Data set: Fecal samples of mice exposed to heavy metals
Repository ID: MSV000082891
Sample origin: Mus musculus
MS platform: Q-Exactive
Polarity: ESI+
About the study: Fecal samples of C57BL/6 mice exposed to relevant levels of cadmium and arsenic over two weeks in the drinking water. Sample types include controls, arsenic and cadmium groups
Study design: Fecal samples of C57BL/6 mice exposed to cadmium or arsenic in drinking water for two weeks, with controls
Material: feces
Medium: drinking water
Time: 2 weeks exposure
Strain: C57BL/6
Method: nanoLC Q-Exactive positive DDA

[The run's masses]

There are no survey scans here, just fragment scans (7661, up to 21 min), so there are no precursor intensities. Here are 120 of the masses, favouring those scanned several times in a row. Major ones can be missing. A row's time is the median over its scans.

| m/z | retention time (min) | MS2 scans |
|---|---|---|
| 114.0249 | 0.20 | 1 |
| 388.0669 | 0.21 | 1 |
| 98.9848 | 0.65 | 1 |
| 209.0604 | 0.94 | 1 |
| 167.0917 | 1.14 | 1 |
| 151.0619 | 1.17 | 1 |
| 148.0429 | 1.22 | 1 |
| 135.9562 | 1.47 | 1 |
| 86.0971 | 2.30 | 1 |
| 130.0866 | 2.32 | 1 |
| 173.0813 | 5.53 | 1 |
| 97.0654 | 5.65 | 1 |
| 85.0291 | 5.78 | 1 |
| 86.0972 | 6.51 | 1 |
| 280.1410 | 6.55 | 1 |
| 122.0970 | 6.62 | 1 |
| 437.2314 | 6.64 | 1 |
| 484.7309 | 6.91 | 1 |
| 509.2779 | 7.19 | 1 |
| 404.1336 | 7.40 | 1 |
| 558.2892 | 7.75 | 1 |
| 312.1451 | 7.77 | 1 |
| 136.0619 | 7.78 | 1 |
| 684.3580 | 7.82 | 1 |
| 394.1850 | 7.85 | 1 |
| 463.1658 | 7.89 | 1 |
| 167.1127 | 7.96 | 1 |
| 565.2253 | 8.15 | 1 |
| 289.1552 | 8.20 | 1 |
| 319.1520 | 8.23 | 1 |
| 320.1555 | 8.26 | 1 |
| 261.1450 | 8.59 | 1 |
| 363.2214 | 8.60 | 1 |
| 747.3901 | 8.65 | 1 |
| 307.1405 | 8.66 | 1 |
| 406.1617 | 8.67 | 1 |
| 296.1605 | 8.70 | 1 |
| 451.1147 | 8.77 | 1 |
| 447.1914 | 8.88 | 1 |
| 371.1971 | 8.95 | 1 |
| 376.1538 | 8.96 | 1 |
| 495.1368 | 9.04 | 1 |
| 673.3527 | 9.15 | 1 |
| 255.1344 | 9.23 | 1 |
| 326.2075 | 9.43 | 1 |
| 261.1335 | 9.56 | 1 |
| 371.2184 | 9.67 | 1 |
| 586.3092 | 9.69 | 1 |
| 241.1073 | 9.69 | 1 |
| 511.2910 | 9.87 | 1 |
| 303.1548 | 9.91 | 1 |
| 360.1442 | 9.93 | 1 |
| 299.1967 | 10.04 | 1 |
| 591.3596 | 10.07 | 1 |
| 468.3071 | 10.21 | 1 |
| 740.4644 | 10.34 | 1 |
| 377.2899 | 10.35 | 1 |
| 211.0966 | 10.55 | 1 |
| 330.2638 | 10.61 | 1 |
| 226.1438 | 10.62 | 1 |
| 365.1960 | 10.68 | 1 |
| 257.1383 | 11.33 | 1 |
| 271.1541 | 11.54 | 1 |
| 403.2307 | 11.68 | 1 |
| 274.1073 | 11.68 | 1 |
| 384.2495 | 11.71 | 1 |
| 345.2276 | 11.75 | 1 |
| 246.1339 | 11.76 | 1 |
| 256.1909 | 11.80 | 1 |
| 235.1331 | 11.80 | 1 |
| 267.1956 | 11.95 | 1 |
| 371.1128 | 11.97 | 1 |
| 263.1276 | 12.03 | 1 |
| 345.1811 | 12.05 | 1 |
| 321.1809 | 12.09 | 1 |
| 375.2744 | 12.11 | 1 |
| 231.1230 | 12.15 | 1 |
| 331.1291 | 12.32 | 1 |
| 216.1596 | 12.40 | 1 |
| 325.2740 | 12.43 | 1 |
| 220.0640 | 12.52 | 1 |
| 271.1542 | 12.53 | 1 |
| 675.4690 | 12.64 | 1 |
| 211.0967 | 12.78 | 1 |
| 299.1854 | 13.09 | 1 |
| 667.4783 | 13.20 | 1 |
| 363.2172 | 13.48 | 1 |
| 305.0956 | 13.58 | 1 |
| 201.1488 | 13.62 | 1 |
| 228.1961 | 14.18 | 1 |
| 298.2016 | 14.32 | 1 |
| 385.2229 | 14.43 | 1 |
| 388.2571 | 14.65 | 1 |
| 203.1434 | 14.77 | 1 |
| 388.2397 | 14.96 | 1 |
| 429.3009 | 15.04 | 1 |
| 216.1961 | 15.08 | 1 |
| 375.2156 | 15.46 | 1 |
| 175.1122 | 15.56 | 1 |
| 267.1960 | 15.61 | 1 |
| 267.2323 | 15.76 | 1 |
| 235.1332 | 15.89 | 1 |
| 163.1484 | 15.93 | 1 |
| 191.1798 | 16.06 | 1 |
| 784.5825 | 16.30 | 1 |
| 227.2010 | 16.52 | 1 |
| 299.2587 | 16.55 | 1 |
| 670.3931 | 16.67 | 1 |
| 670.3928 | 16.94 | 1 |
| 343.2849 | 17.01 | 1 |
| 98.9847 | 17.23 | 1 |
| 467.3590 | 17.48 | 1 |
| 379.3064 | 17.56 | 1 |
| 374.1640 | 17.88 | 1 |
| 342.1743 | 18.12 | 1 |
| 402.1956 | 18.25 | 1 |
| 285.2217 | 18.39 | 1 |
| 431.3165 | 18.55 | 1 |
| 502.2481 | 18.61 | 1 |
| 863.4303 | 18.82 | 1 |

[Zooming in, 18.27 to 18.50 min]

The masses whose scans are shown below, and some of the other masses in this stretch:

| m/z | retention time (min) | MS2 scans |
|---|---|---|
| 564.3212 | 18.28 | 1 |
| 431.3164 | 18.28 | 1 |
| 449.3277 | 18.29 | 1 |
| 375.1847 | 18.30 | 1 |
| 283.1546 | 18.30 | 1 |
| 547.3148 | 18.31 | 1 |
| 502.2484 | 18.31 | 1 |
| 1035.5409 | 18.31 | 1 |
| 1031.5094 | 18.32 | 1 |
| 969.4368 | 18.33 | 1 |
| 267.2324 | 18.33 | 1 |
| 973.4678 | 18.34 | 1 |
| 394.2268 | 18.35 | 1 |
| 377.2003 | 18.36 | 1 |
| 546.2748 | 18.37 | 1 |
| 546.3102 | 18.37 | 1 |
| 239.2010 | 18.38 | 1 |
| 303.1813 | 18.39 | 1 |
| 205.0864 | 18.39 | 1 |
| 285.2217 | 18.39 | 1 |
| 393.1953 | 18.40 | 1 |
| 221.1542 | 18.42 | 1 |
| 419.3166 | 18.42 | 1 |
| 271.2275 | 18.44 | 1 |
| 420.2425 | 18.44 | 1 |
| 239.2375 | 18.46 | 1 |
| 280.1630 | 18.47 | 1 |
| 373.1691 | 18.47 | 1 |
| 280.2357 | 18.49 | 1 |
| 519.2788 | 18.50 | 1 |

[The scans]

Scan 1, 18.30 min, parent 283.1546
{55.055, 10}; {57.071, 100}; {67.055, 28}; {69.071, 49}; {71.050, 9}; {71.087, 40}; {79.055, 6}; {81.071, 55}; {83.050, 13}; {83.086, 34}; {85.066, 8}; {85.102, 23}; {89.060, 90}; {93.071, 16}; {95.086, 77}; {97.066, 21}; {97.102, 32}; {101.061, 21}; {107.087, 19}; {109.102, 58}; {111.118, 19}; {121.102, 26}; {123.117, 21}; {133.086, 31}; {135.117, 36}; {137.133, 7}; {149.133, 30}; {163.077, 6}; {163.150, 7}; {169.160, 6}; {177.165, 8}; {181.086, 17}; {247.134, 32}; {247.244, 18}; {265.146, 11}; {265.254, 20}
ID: Likely formula C15H22O5 ([M+H]+, ion C15H23O5+).
Annotated peaks:
- m/z 247.134 C15H19O3+
- m/z 181.086 C10H13O3+
- m/z 177.165 C13H21+
- m/z 169.160 C11H21O+
- m/z 163.150 C12H19+
- m/z 163.077 C10H11O2+
- m/z 149.133 C11H17+
- m/z 137.133 C10H17+
- m/z 135.117 C10H15+
- m/z 133.086 C6H13O3+
- m/z 123.117 C9H15+
- m/z 121.102 C9H13+
- m/z 111.118 C8H15+
- m/z 109.102 C8H13+
- m/z 107.087 C8H11+
- m/z 101.061 C5H9O2+
- m/z 97.102 C7H13+
- m/z 97.066 C6H9O+
- m/z 95.086 C7H11+
- m/z 93.071 C7H9+
- m/z 89.060 C4H9O2+
- m/z 85.102 C6H13+
- m/z 85.066 C5H9O+
- m/z 83.086 C6H11+
- m/z 83.050 C5H7O+
- m/z 81.071 C6H9+
- m/z 79.055 C6H7+
- m/z 71.087 C5H11+
- m/z 71.050 C4H7O+
- m/z 69.071 C5H9+
- m/z 67.055 C5H7+
- m/z 57.071 C4H9+
- m/z 55.055 C4H7+

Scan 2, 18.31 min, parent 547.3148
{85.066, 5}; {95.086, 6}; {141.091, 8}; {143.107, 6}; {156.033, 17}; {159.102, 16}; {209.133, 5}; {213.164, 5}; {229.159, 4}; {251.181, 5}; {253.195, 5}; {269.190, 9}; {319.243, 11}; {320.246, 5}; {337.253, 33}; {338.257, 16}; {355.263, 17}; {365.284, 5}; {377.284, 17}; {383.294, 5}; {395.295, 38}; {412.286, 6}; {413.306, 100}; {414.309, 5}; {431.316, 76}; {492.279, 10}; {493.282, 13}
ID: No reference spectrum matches. Formula: undetermined. By mass alone: 95.086 C7H11+, 85.066 C5H9O+.

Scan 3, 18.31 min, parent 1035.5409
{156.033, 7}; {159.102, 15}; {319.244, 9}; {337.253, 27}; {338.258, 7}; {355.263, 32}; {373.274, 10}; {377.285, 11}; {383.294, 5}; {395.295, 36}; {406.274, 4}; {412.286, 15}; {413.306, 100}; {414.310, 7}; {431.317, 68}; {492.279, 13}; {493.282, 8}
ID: Best ion formula, uncertain: C50H83O22+. Likely class: Steroids and steroid derivatives.
Annotated peaks:
- m/z 493.282 C27H41O8+
- m/z 431.317 C27H43O4+
- m/z 413.306 C27H41O3+
- m/z 412.286 C23H40O6+•
- m/z 395.295 C27H39O2+
- m/z 377.285 C27H37O+
- m/z 373.274 C24H37O3+
- m/z 355.263 C24H35O2+
- m/z 337.253 C24H33O+
- m/z 319.244 C24H31+
- m/z 159.102 C8H15O3+

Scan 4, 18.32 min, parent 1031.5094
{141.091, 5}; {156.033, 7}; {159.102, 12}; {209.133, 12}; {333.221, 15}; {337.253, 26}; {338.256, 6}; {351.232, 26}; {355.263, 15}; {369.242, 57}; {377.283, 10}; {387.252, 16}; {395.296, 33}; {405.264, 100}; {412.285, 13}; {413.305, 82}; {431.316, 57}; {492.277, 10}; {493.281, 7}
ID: Best ion formula, uncertain: C50H79O22+. Likely class: Steroids and steroid derivatives.
Annotated peaks:
- m/z 493.281 C27H41O8+
- m/z 431.316 C27H43O4+
- m/z 413.305 C27H41O3+
- m/z 412.285 C23H40O6+•
- m/z 405.264 C24H37O5+
- m/z 395.296 C27H39O2+
- m/z 369.242 C24H33O3+
- m/z 355.263 C24H35O2+
- m/z 351.232 C24H31O2+
- m/z 337.253 C24H33O+
- m/z 333.221 C24H29O+
- m/z 209.133 C16H17+
- m/z 159.102 C8H15O3+
- m/z 141.091 C8H13O2+

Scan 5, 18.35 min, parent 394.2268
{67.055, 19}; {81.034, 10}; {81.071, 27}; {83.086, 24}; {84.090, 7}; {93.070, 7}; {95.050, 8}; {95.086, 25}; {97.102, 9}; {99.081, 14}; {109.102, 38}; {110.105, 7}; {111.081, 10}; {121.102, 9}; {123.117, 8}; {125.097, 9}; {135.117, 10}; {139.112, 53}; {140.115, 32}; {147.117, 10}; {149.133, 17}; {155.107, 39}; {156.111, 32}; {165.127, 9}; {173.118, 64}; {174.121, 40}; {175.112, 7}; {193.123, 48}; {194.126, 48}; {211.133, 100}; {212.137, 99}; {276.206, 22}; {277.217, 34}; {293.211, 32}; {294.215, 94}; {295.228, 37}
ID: Likely formula C18H32O6S ([M+NH4]+, ion C18H36NO6S+). This scan alone may not settle the call.
Annotated peaks:
- m/z 295.228 C18H31O3+
- m/z 293.211 C18H29O3+
- m/z 211.133 C12H19O3+
- m/z 193.123 C12H17O2+
- m/z 175.112 C12H15O+
- m/z 173.118 C9H17O3+
- m/z 165.127 C11H17O+
- m/z 155.107 C9H15O2+
- m/z 149.133 C11H17+
- m/z 147.117 C11H15+
- m/z 139.112 C9H15O+
- m/z 135.117 C10H15+
- m/z 125.097 C8H13O+
- m/z 123.117 C9H15+
- m/z 121.102 C9H13+
- m/z 111.081 C7H11O+
- m/z 109.102 C8H13+
- m/z 99.081 C6H11O+
- m/z 97.102 C7H13+
- m/z 95.086 C7H11+
- m/z 95.050 C6H7O+
- m/z 93.070 C7H9+
- m/z 83.086 C6H11+
- m/z 81.071 C6H9+
- m/z 81.034 C5H5O+
- m/z 67.055 C5H7+

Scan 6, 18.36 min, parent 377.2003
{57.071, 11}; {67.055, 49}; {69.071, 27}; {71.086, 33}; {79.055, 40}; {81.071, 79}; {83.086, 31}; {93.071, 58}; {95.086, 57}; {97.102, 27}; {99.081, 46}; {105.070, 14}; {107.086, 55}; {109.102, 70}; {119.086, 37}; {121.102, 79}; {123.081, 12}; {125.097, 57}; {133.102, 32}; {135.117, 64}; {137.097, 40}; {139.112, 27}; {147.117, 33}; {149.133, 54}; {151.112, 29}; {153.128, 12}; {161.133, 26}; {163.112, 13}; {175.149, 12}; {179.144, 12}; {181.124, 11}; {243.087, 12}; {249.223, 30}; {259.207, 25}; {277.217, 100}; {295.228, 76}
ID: Comes out with scan 5, and together they fit one molecule, C18H32O6S, as [M+NH4]+ there and [M+H]+ here. The ion is then C18H33O6S+.
Annotated peaks:
- m/z 295.228 C18H31O3+
- m/z 277.217 C18H29O2+
- m/z 249.223 C17H29O+
- m/z 243.087 C11H15O6+
- m/z 181.124 C11H17O2+
- m/z 179.144 C12H19O+
- m/z 175.149 C13H19+
- m/z 163.112 C11H15O+
- m/z 161.133 C12H17+
- m/z 153.128 C10H17O+
- m/z 151.112 C10H15O+
- m/z 149.133 C11H17+
- m/z 147.117 C11H15+
- m/z 139.112 C9H15O+
- m/z 137.097 C9H13O+
- m/z 135.117 C10H15+
- m/z 133.102 C10H13+
- m/z 125.097 C8H13O+
- m/z 123.081 C8H11O+
- m/z 121.102 C9H13+
- m/z 119.086 C9H11+
- m/z 109.102 C8H13+
- m/z 107.086 C8H11+
- m/z 105.070 C8H9+
- m/z 99.081 C6H11O+
- m/z 97.102 C7H13+
- m/z 95.086 C7H11+
- m/z 93.071 C7H9+
- m/z 83.086 C6H11+
- m/z 81.071 C6H9+
- m/z 79.055 C6H7+
- m/z 71.086 C5H11+
- m/z 69.071 C5H9+
- m/z 67.055 C5H7+
- m/z 57.071 C4H9+

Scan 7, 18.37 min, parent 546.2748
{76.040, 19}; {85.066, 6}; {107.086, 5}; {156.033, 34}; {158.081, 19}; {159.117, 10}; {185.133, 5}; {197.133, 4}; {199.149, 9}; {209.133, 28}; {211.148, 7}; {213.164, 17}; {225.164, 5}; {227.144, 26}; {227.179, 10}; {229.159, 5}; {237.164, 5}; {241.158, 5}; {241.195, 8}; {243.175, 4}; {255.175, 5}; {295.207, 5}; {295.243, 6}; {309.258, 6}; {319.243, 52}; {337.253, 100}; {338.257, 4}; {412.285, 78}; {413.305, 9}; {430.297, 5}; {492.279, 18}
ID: Tentatively CC(CCC(=O)NCC(=O)O)C1CCC2C3C(O)CC4CC(OS(=O)(=O)O)CCC4(C)C3CC(O)C12C or a related isomer (C26H43NO9S, [M+H]+). Likely class: Steroids and steroid derivatives.
Possible structures for C26H43NO9S [M+H]+ (probability):
- CC(CCC(=O)NCC(=O)O)C1CCC2C3C(O)CC4CC(OS(=O)(=O)O)CCC4(C)C3CC(O)C12C (0.19)
- CC(CCC(=O)NCC(=O)O)C1CCC2C3C(OS(=O)(=O)O)CC4CC(O)CCC4(C)C3CC(O)C12C (0.06)
- something else (0.75)
Annotated peaks:
- m/z 412.285 C23H40O6+•
- m/z 337.253 C24H33O+
- m/z 319.243 C24H31+
- m/z 309.258 C23H33+
- m/z 295.243 C22H31+
- m/z 295.207 C21H27O+
- m/z 255.175 C18H23O+
- m/z 243.175 C17H23O+
- m/z 241.195 C18H25+
- m/z 237.164 C18H21+
- m/z 229.159 C16H21O+
- m/z 227.144 C16H19O+
- m/z 225.164 C17H21+
- m/z 213.164 C16H21+
- m/z 211.148 C16H19+
- m/z 209.133 C16H17+
- m/z 199.149 C15H19+
- m/z 197.133 C15H17+
- m/z 185.133 C14H17+
- m/z 159.117 C12H15+
- m/z 158.081 C7H12NO3+
- m/z 156.033 C3H10NO4S+
- m/z 107.086 C8H11+
- m/z 85.066 C5H9O+
- m/z 76.040 C2H6NO2+

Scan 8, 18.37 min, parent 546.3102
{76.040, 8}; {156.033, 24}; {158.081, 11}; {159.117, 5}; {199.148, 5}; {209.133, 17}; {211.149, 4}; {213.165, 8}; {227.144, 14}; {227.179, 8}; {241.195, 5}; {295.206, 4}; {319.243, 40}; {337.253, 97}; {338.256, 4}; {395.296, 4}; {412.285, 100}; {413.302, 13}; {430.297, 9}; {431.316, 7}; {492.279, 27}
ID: Best ion formula, uncertain: C30H44NO8+.
Annotated peaks:
- m/z 492.279 C30H38NO5+
- m/z 431.316 C27H43O4+
- m/z 430.297 C26H40NO4+
- m/z 412.285 C26H38NO3+
- m/z 395.296 C27H39O2+
- m/z 337.253 C24H33O+
- m/z 319.243 C24H31+
- m/z 295.206 C21H27O+
- m/z 241.195 C18H25+
- m/z 227.144 C16H19O+
- m/z 213.165 C16H21+
- m/z 211.149 C16H19+
- m/z 209.133 C16H17+
- m/z 199.148 C15H19+
- m/z 159.117 C12H15+
- m/z 158.081 C7H12NO3+
- m/z 76.040 C2H6NO2+

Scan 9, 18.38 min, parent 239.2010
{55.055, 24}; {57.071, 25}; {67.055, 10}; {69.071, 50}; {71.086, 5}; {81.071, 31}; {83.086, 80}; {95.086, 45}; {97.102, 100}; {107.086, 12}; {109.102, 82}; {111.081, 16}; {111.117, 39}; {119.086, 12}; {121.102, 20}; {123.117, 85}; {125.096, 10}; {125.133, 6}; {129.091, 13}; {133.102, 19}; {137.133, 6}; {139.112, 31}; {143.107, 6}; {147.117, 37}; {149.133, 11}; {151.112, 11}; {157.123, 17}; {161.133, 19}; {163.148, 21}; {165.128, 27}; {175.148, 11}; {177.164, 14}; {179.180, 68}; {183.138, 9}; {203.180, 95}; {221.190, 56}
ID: Level 3: related to FA 18:2, with -C3H6 (-42.0470 Da). That gives C15H26O2 ([M+H]+). Probably C3H6 fewer (shorter chain); the site is not known. The formula is firmer than the structure.
Annotated peaks:
- m/z 221.190 C15H25O+
- m/z 203.180 C15H23+
- m/z 179.180 C13H23+
- m/z 177.164 C13H21+
- m/z 175.148 C13H19+
- m/z 165.128 C11H17O+
- m/z 163.148 C12H19+
- m/z 161.133 C12H17+
- m/z 151.112 C10H15O+
- m/z 149.133 C11H17+
- m/z 139.112 C9H15O+
- m/z 137.133 C10H17+
- m/z 125.133 C9H17+
- m/z 125.096 C8H13O+
- m/z 123.117 C9H15+
- m/z 121.102 C9H13+
- m/z 119.086 C9H11+
- m/z 111.117 C8H15+
- m/z 111.081 C7H11O+
- m/z 109.102 C8H13+
- m/z 107.086 C8H11+
- m/z 97.102 C7H13+
- m/z 95.086 C7H11+
- m/z 83.086 C6H11+
- m/z 81.071 C6H9+
- m/z 71.086 C5H11+
- m/z 69.071 C5H9+
- m/z 67.055 C5H7+
- m/z 57.071 C4H9+
- m/z 55.055 C4H7+

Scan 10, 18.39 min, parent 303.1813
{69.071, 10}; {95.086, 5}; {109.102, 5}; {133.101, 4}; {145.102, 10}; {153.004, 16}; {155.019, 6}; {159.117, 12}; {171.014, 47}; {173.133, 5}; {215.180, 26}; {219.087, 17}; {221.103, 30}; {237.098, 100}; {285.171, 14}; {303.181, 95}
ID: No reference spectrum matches. Formula: undetermined. Neutral losses: H2O to 285.171. By mass alone: 109.102 C8H13+, 69.071 C5H9+.

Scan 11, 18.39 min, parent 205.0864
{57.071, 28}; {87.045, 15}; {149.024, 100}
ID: Ion formula C12H13O3+; adduct and structure open.
Annotated peaks:
- m/z 149.024 C8H5O3+
- m/z 87.045 C4H7O2+
- m/z 57.071 C4H9+

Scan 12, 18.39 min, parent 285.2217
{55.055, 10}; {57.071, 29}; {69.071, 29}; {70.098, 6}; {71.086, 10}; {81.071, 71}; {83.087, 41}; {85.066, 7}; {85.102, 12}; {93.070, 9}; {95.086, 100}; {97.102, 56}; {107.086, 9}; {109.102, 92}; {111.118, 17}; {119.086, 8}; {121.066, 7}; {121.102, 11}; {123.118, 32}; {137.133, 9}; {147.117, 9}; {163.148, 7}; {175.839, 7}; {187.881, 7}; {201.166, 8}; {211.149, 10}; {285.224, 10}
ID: Ion formula C20H29O+; adduct and structure open.
Annotated peaks:
- m/z 285.224 precursor
- m/z 211.149 C16H19+
- m/z 201.166 C15H21+
- m/z 163.148 C12H19+
- m/z 147.117 C11H15+
- m/z 137.133 C10H17+
- m/z 123.118 C9H15+
- m/z 121.102 C9H13+
- m/z 121.066 C8H9O+
- m/z 119.086 C9H11+
- m/z 111.118 C8H15+
- m/z 109.102 C8H13+
- m/z 107.086 C8H11+
- m/z 97.102 C7H13+
- m/z 95.086 C7H11+
- m/z 93.070 C7H9+
- m/z 85.102 C6H13+
- m/z 85.066 C5H9O+
- m/z 83.087 C6H11+
- m/z 81.071 C6H9+
- m/z 71.086 C5H11+
- m/z 69.071 C5H9+
- m/z 57.071 C4H9+
- m/z 55.055 C4H7+

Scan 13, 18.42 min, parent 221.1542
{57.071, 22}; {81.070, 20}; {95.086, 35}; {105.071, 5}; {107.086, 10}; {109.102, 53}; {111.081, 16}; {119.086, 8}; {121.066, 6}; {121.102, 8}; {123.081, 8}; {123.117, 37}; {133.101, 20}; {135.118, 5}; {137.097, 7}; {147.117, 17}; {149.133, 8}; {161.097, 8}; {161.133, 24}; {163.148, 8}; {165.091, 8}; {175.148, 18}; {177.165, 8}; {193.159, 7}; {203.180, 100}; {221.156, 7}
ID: Ion formula C14H21O2+; adduct and structure open.
Annotated peaks:
- m/z 221.156 precursor
- m/z 193.159 C13H21O+
- m/z 177.165 C13H21+
- m/z 175.148 C13H19+
- m/z 165.091 C10H13O2+
- m/z 163.148 C12H19+
- m/z 161.133 C12H17+
- m/z 161.097 C11H13O+
- m/z 149.133 C11H17+
- m/z 147.117 C11H15+
- m/z 137.097 C9H13O+
- m/z 135.118 C10H15+
- m/z 133.101 C10H13+
- m/z 123.117 C9H15+
- m/z 123.081 C8H11O+
- m/z 121.102 C9H13+
- m/z 121.066 C8H9O+
- m/z 119.086 C9H11+
- m/z 111.081 C7H11O+
- m/z 109.102 C8H13+
- m/z 107.086 C8H11+
- m/z 105.071 C8H9+
- m/z 95.086 C7H11+
- m/z 81.070 C6H9+
- m/z 57.071 C4H9+

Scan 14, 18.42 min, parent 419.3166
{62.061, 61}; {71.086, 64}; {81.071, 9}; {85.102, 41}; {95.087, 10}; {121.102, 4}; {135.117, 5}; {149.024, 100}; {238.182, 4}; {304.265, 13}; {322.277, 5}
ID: Likely formula C26H42O4 ([M+H]+, ion C26H43O4+). Likely class: Benzene and substituted derivatives.
Annotated peaks:
- m/z 149.024 C8H5O3+
- m/z 135.117 C10H15+
- m/z 121.102 C9H13+
- m/z 95.087 C7H11+
- m/z 85.102 C6H13+
- m/z 81.071 C6H9+
- m/z 71.086 C5H11+

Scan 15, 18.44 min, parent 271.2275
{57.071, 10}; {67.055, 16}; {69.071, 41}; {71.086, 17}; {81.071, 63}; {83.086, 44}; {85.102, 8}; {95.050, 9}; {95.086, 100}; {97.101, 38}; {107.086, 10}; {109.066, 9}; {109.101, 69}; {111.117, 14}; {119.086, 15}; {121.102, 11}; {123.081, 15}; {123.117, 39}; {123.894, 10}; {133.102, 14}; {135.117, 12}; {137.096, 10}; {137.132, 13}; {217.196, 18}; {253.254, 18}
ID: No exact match. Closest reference: 8-hydroxy-8-(3-octyloxiran-2-yl)octanoic acid, CCCCCCCCC1OC1C(O)CCCCCCC(=O)O ([M+H]+ 315.2530), shifted by -44.0262 (-C2H4O). Likely C16H30O3, observed as [M+H]+. The formula is firmer than the structure.
Annotated peaks:
- m/z 217.196 C16H25+
- m/z 137.132 C10H17+
- m/z 135.117 C10H15+
- m/z 133.102 C10H13+
- m/z 123.117 C9H15+
- m/z 121.102 C9H13+
- m/z 111.117 C8H15+
- m/z 109.101 C8H13+
- m/z 107.086 C8H11+
- m/z 97.101 C7H13+
- m/z 95.086 C7H11+
- m/z 83.086 C6H11+
- m/z 81.071 C6H9+
- m/z 71.086 C5H11+
- m/z 69.071 C5H9+
- m/z 67.055 C5H7+
- m/z 57.071 C4H9+

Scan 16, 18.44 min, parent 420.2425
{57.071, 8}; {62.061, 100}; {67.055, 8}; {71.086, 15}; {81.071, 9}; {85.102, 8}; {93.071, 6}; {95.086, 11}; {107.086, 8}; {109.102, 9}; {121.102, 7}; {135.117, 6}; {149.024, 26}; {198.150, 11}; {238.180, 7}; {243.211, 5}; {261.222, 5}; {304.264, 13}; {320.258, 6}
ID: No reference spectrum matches. Ranked ion formulas (unconfirmed): C20H38NO6S+ 0.45. By mass alone: 135.117 C10H15+, 121.102 C9H13+, 109.102 C8H13+, 107.086 C8H11+, 95.086 C7H11+, 93.071 C7H9+, 85.102 C6H13+, 81.071 C6H9+, 71.086 C5H11+, 67.055 C5H7+, 62.061 C2H8NO+, 57.071 C4H9+.

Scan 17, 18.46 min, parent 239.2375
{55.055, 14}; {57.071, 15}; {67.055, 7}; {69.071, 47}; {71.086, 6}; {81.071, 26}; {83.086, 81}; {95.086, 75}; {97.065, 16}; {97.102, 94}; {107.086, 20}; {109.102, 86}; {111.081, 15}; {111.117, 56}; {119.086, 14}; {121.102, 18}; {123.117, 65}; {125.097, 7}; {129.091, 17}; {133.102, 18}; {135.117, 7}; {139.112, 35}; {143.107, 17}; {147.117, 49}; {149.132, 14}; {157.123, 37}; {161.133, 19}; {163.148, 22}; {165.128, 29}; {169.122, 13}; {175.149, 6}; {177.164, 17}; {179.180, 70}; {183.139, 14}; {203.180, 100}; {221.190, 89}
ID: Best ion formula, uncertain: C16H31O+.
Possible structures for C16H30O [M+H]+ (probability):
- Hexadec-8-en-2-one, CCCCCCCC=CCCCCCC(C)=O (0.14)
- Hexadec-10-en-2-one, CCCCCC=CCCCCCCCC(C)=O (0.08)
- Hexadec-12-en-2-one, CCCC=CCCCCCCCCCC(C)=O (0.07)
- 3,5,7,9-tetramethyldodec-3-en-2-one, CCCC(C)CC(C)CC(C)C=C(C)C(C)=O (0.04)
- something else (0.67)
Annotated peaks:
- m/z 179.180 C13H23+
- m/z 177.164 C13H21+
- m/z 139.112 C9H15O+
- m/z 125.097 C8H13O+
- m/z 123.117 C9H15+
- m/z 121.102 C9H13+
- m/z 111.117 C8H15+
- m/z 111.081 C7H11O+
- m/z 109.102 C8H13+
- m/z 107.086 C8H11+
- m/z 97.102 C7H13+
- m/z 97.065 C6H9O+
- m/z 95.086 C7H11+
- m/z 83.086 C6H11+
- m/z 81.071 C6H9+
- m/z 71.086 C5H11+
- m/z 69.071 C5H9+
- m/z 67.055 C5H7+
- m/z 57.071 C4H9+
- m/z 55.055 C4H7+

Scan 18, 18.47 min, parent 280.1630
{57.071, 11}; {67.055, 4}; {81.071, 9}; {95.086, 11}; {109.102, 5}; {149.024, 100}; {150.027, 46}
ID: Tentatively Dibutyl phthalate, CCCCOC(=O)c1ccccc1C(=O)OCCCC or a related isomer (C16H22O4, [M+H]+). Likely class: Benzene and substituted derivatives. What was isolated is the M+1 isotope of that ion.

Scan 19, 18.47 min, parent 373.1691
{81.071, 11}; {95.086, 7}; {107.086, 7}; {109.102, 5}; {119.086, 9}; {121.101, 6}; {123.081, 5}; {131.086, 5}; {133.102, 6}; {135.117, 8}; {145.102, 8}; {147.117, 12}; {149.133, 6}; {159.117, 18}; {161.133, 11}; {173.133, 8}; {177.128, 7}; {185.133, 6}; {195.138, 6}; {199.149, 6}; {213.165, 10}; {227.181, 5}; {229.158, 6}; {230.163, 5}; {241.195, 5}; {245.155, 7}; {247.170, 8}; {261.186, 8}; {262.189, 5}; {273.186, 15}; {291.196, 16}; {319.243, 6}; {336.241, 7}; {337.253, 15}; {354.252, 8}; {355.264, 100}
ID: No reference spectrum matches. Formula: undetermined. By mass alone: 173.133 C13H17+, 161.133 C12H17+, 159.117 C12H15+, 149.133 C11H17+, 147.117 C11H15+, 145.102 C11H13+, 135.117 C10H15+, 133.102 C10H13+, 131.086 C10H11+, 121.101 C9H13+, 119.086 C9H11+, 109.102 C8H13+, 107.086 C8H11+, 95.086 C7H11+, 81.071 C6H9+.

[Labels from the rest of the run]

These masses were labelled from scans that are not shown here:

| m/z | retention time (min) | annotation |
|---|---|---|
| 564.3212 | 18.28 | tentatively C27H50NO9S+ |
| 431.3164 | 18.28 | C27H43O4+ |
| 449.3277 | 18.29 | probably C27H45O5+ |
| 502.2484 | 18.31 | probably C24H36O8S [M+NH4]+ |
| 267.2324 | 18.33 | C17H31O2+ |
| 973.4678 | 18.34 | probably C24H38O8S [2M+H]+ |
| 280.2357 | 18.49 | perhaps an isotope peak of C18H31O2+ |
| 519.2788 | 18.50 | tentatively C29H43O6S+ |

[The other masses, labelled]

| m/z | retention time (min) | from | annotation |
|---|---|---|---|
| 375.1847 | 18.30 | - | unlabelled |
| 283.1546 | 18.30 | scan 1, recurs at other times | probably C15H22O5 [M+H]+ (perhaps background, or a peak's tail) |
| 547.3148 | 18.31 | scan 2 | unlabelled |
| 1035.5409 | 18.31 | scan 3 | tentatively C50H83O22+ |
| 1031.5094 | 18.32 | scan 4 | tentatively C50H79O22+ |
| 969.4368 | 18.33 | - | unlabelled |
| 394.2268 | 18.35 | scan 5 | probably C18H32O6S [M+NH4]+ |
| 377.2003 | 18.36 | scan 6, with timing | probably [M+H]+ of the molecule that gives 394.2268 (C18H32O6S) |
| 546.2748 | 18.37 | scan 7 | tentatively CC(CCC(=O)NCC(=O)O)C1CCC2C3C(O)CC4CC(OS(=O)(=O)O)CCC4(C)C3CC(O)C12C or an isomer, C26H43NO9S [M+H]+ |
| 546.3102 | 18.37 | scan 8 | tentatively C30H44NO8+ |
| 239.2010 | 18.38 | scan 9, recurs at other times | probably C15H26O2 [M+H]+ (perhaps background, or a peak's tail) |
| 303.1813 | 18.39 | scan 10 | unlabelled |
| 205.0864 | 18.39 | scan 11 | C12H13O3+ |
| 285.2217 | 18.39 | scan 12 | C20H29O+ |
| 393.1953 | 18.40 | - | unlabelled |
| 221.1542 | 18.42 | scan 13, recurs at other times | C14H21O2+ (perhaps background, or a peak's tail) |
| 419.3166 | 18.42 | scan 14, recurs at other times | probably C26H42O4 [M+H]+ (perhaps background, or a peak's tail) |
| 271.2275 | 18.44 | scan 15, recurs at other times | probably C16H30O3 [M+H]+ (perhaps background, or a peak's tail) |
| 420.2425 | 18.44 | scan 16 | unlabelled |
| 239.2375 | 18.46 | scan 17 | tentatively C16H31O+ |
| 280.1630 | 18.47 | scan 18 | perhaps an isotope peak of C16H23O4+ |
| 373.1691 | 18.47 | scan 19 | unlabelled |

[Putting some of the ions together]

- At 18.35 min, 2 masses probably come from one molecule, C18H32O6S: 394.2268 [M+NH4]+ and 377.2003 [M+H]+.